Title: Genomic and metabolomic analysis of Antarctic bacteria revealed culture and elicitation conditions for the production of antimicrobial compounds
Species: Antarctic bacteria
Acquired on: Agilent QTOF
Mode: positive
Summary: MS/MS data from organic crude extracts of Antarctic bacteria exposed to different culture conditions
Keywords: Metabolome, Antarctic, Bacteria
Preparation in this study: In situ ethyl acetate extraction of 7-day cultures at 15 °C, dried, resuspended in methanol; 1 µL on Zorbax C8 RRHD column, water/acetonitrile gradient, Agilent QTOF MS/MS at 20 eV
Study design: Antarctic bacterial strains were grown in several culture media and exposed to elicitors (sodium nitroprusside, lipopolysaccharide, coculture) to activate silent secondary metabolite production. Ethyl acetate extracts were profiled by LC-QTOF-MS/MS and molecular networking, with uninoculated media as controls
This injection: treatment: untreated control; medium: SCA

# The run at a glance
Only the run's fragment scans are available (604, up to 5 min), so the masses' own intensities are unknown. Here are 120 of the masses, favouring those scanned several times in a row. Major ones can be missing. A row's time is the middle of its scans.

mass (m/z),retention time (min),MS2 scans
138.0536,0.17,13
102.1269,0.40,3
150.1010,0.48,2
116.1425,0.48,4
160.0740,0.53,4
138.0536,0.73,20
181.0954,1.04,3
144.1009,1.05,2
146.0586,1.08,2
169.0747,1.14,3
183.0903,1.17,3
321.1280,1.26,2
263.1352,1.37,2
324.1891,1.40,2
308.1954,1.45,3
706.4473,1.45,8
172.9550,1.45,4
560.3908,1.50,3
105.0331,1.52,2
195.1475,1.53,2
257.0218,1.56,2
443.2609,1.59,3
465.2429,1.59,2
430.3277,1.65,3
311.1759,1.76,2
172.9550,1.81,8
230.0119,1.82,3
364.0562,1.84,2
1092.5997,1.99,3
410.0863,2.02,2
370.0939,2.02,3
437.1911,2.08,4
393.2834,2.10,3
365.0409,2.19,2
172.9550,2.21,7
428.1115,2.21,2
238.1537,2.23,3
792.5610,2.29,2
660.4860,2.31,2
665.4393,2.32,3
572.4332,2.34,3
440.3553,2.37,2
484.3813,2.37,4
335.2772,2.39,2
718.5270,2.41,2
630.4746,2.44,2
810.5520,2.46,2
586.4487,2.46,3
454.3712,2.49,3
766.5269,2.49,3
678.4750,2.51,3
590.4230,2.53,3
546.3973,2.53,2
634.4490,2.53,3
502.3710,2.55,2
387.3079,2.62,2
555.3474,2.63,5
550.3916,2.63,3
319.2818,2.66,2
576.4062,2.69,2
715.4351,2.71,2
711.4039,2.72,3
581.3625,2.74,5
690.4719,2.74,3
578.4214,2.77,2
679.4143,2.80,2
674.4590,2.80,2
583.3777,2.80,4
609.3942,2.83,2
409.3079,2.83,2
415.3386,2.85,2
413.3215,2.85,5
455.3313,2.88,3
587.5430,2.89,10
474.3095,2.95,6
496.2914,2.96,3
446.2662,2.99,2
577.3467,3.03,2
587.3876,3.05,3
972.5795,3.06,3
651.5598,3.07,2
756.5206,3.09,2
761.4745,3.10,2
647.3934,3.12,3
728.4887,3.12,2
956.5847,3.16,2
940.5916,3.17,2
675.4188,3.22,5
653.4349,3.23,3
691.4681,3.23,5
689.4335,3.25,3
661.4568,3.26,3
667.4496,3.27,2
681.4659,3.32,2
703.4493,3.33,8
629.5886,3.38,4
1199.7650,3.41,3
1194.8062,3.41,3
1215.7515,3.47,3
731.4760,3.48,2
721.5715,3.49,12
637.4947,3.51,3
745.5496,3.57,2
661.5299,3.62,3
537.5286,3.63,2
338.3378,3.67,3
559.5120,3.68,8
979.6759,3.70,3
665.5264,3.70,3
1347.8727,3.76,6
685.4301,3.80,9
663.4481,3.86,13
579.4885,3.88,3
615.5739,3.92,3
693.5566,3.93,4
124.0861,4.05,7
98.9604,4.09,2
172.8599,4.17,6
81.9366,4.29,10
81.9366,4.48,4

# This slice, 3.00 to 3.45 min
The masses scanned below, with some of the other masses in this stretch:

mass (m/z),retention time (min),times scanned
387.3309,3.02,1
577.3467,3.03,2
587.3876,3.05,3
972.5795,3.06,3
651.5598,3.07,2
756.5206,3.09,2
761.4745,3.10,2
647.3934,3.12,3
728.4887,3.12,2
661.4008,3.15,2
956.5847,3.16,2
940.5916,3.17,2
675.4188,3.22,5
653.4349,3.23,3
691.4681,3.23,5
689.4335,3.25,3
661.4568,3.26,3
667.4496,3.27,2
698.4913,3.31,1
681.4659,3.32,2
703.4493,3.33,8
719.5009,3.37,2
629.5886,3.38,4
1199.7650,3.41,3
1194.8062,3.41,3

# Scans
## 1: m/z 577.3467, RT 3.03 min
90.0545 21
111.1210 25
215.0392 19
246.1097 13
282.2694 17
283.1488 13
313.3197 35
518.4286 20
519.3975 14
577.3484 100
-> By mass alone: 90.0545 C3H8NO2+.

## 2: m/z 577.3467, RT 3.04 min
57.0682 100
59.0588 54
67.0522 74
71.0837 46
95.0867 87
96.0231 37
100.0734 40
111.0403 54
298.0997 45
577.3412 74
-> By mass alone: 95.0867 C7H11+, 71.0837 C5H11+, 59.0588 C2H7N2+, 57.0682 C4H9+.

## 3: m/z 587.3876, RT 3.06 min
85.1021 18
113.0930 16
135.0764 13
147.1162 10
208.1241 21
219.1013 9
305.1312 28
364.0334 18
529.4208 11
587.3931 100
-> By mass alone: 85.1021 C6H13+.

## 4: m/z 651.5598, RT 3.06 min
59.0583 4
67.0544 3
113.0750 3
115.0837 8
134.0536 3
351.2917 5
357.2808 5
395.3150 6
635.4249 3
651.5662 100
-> Best ion formula, uncertain: C39H75N2O5+. This scan alone may not settle the call.

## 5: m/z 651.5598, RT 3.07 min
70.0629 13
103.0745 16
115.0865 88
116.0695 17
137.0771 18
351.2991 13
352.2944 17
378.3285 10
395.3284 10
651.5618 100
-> Best ion formula, uncertain: C39H75N2O5+. This scan alone may not settle the call. Estimated probability 0.61.
Annotated peaks:
103.0745: C5H11O2+
115.0865: C5H11N2O+
116.0695: C5H10NO2+
351.2991: C21H39N2O2+
395.3284: C23H43N2O3+
651.5618: C39H75N2O5+ (precursor)
Chance of each structure for C39H74N2O5 [M+H]+:
CCCCCCC=CCCCCCCCC(CC(=O)NC(CCCN)C(=O)O)OC(=O)CCCCCCCCCCCCCCC (in silico) 7%
CCCCCCCCC=CC(CCCCCCC(=O)NC(CCCN)C(=O)O)OC(=O)CCCCCCCCCCCCCCC 3%
other 90%

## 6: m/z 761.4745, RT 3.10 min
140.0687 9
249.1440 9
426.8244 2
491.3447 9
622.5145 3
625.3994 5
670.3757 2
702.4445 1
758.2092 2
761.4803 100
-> Best ion formula, uncertain: C41H70NaO11+. This ion alone may not settle the call. Estimated probability 0.77.
Annotated peaks:
249.1440: C13H22NaO3+
491.3447: C31H48NaO3+
625.3994: C36H58NaO7+
761.4803: C41H70NaO11+ (precursor)

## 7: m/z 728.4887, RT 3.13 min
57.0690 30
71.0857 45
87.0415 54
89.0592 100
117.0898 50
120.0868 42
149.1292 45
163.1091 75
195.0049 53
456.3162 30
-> By mass alone: 89.0592 C4H9O2+, 71.0857 C5H11+, 57.0690 C4H9+.

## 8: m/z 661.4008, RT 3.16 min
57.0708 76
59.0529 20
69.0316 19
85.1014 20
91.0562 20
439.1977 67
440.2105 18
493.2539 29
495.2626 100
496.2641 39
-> By mass alone: 85.1014 C6H13+, 57.0708 C4H9+.

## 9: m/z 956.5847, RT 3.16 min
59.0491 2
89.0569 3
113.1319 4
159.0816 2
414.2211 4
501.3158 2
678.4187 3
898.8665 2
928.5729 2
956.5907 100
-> By mass alone: 113.1319 C8H17+, 59.0491 C3H7O+.

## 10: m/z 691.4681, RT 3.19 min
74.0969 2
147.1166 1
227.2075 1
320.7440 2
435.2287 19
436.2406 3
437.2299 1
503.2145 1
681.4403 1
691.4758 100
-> Best ion formula, uncertain: C40H65O9+. The selected precursor is its M+2 isotope peak.

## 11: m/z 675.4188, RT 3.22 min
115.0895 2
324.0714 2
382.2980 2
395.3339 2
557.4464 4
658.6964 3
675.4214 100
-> Best ion formula, uncertain: C40H60NaO7+. This scan alone may not settle the call.

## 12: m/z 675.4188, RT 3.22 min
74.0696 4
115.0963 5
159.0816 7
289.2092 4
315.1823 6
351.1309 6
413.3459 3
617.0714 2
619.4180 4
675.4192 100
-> Best ion formula, uncertain: C40H60NaO7+. This scan alone may not settle the call.

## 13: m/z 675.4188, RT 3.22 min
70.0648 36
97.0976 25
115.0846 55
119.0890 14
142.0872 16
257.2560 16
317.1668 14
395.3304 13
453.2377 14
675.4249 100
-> By mass alone: 142.0872 C7H12NO2+, 115.0846 C5H11N2O+, 70.0648 C4H8N+.

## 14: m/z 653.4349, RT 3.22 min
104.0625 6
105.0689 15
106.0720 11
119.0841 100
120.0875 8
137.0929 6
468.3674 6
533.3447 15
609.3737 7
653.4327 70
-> Best ion formula, uncertain: C40H61O7+. This ion alone may not settle the call. Estimated probability 0.58.
Annotated peaks:
105.0689: C8H9+
119.0841: C9H11+
533.3447: C31H49O7+
609.3737: C37H53O7+ loss of C3H8
653.4327: C40H61O7+ (precursor)

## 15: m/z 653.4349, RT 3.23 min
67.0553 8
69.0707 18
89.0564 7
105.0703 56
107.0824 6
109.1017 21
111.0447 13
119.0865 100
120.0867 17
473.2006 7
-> Best ion formula, uncertain: C40H61O7+. This ion alone may not settle the call. Estimated probability 0.59.
Annotated peaks:
67.0553: C5H7+
69.0707: C5H9+
105.0703: C8H9+
109.1017: C8H13+
111.0447: C6H7O2+
119.0865: C9H11+

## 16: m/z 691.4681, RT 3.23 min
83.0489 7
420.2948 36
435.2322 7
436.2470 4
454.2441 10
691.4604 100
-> Best ion formula, uncertain: C40H65O9+. The selected precursor is its M+2 isotope peak.

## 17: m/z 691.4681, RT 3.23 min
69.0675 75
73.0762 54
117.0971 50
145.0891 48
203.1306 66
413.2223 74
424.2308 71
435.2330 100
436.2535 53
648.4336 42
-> Best ion formula, uncertain: C40H65O9+. The selected precursor is its M+2 isotope peak.

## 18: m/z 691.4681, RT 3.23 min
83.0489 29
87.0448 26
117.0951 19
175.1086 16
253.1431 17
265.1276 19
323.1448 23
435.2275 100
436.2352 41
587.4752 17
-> Best ion formula, uncertain: C40H65O9+. The selected precursor is its M+2 isotope peak.

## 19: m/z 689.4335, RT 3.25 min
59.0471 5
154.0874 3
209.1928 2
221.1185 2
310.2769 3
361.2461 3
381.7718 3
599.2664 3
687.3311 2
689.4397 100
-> By mass alone: 154.0874 C8H12NO2+.

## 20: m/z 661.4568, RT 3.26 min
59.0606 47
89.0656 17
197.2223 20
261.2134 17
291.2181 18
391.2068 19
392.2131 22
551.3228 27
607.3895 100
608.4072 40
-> By mass alone: 59.0606 C2H7N2+.

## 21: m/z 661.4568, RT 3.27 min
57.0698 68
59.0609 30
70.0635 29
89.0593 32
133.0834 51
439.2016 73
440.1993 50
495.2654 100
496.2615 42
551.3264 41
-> By mass alone: 89.0593 C4H9O2+, 70.0635 C4H8N+, 59.0609 C2H7N2+, 57.0698 C4H9+.

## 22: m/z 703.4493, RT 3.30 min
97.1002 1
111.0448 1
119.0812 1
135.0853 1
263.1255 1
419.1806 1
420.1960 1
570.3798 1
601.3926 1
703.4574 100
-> Ion C42H64NaO7+, likely [M+Na]+ of C42H64O7; structure open. This scan alone may not settle the call. Estimated probability 0.77.
Annotated peaks:
97.1002: C7H13+
111.0448: C6H7O2+
419.1806: C24H28NaO5+
601.3926: C39H53O5+
703.4574: C42H64NaO7+ (precursor)
Chance of each structure for C42H64O7 [M+Na]+:
CCCCCCCCCCCCCCCCCC(=O)OCC(O)C1OC(c2ccc(C)c(C)c2)OC2COC(c3ccc(C)c(C)c3)OC21 35%
other 65%

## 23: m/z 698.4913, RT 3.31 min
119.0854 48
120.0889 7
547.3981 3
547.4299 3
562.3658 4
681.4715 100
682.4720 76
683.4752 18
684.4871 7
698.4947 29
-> Appears at about the same time as scan 22, and together they fit one molecule, C42H64O7, as [M+Na]+ there and [M+NH4]+ here. That would make the ion C42H68NO7+.
Annotated peaks:
119.0854: C9H11+
681.4715: C42H65O7+ loss of NH3
682.4720: C41H64NO7+ loss of CH4
684.4871: C41H66NO7+ loss of CH2
698.4947: C42H68NO7+ (precursor)

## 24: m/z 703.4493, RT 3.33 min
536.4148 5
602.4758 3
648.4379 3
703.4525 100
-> Ion C42H64NaO7+, likely [M+Na]+ of C42H64O7; structure open. This scan alone may not settle the call. Estimated probability 0.78.
Chance of each structure for C42H64O7 [M+Na]+:
CCCCCCCCCCCCCCCCCC(=O)OCC(O)C1OC(c2ccc(C)c(C)c2)OC2COC(c3ccc(C)c(C)c3)OC21 35%
other 65%

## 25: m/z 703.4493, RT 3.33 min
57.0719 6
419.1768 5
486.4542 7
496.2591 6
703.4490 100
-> Best ion formula, uncertain: C42H64NaO7+. This scan alone may not settle the call.

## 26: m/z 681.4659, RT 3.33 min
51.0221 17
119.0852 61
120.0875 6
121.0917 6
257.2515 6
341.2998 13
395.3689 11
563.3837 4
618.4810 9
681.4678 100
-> Appears at about the same time as scan 22, and the two masses fit one molecule, C42H64O7, as [M+Na]+ there and [M+H]+ here. Without that clue: Best ion formula, uncertain: C35H70O10P+.
Annotated peaks:
51.0221: C4H3+
119.0852: C9H11+
563.3837: C33H56O5P+
681.4678: C35H70O10P+ (precursor)

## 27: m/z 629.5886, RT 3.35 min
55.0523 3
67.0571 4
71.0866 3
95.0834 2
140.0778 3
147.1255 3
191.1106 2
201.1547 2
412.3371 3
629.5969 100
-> Best ion formula, uncertain: C39H78N2NaO2+. This ion alone may not settle the call.

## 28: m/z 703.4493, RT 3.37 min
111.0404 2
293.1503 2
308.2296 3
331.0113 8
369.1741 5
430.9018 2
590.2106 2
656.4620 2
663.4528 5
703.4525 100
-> Best ion formula, uncertain: C42H64NaO7+. This scan alone may not settle the call.

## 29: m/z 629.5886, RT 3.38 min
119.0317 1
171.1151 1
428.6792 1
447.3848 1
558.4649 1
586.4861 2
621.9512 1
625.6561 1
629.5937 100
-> Best ion formula, uncertain: C39H78N2NaO2+. This ion alone may not settle the call.

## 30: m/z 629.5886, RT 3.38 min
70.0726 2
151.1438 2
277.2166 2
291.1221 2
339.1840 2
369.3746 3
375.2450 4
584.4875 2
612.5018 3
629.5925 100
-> Best ion formula, uncertain: C39H78N2NaO2+. This ion alone may not settle the call.

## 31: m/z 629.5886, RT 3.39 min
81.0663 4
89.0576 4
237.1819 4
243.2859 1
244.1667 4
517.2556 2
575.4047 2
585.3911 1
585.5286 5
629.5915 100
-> Ion C39H78N2NaO2+, likely [M+Na]+ of C39H78N2O2; structure open. Estimated probability 0.79. Likely class: Fatty Acyls. This ion alone may not settle the call.
Annotated peaks:
585.5286: C36H70N2NaO2+ loss of C3H8
629.5915: C39H78N2NaO2+ (precursor)

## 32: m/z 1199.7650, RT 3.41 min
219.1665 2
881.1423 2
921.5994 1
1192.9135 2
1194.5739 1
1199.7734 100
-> Ion formula C73H108NaO12+; adduct and structure open. This scan alone may not settle the call.

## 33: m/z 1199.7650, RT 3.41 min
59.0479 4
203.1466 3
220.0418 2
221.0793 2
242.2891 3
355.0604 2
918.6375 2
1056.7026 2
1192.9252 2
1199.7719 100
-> Ion formula C73H108NaO12+; adduct and structure open. This scan alone may not settle the call.

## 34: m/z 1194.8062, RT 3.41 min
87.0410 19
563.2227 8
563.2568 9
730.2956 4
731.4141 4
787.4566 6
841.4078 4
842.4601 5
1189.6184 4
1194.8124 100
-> Best ion formula, uncertain: C73H112NO12+. This ion alone may not settle the call.

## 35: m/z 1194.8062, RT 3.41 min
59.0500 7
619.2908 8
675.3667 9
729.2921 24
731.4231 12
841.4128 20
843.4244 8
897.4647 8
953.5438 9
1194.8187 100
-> Best ion formula, uncertain: C73H112NO12+. This ion alone may not settle the call. Estimated probability 0.69.
Annotated peaks:
59.0500: C3H7O+
729.2921: C41H45O12+
731.4231: C48H59O6+
841.4128: C49H61O12+
843.4244: C49H63O12+
953.5438: C57H77O12+
1194.8187: C73H112NO12+ (precursor)

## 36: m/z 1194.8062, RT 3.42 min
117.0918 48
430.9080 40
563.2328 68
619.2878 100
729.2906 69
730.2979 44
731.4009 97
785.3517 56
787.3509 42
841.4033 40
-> Best ion formula, uncertain: C73H112NO12+. This ion alone may not settle the call. Estimated probability 0.72.
Annotated peaks:
117.0918: C6H13O2+
729.2906: C41H45O12+
731.4009: C40H59O12+
785.3517: C45H53O12+

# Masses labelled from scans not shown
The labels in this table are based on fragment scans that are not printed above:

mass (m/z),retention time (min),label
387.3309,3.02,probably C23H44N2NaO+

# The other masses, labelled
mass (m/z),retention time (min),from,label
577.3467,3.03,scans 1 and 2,unknown
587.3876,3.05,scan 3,unknown
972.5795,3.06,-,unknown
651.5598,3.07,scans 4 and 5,tentatively C39H75N2O5+
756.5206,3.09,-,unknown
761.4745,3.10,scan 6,tentatively C41H70NaO11+
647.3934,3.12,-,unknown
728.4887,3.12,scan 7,unknown
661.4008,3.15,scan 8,unknown
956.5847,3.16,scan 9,unknown
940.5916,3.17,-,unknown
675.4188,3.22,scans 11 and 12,tentatively C40H60NaO7+
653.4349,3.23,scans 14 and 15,tentatively C40H61O7+
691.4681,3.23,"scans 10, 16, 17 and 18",perhaps an isotope peak of C40H65O9+
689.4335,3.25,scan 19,unknown
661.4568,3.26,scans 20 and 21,unknown
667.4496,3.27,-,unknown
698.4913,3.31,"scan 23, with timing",probably [M+NH4]+ of the molecule that gives 703.4493 (C42H64O7)
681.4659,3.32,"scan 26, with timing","tentatively C35H70O10P+, though it may just be [M+H]+ of the molecule that gives 703.4493 (C42H64O7)"
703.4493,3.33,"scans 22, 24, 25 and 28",probably C42H64O7 [M+Na]+
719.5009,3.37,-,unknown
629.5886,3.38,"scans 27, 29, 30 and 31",probably C39H78N2O2 [M+Na]+
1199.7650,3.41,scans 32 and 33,probably C73H108NaO12+
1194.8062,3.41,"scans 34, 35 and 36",tentatively C73H112NO12+

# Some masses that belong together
- At 3.33 min, 2 masses probably come from one molecule, C42H64O7: 703.4493 [M+Na]+ and 698.4913 [M+NH4]+.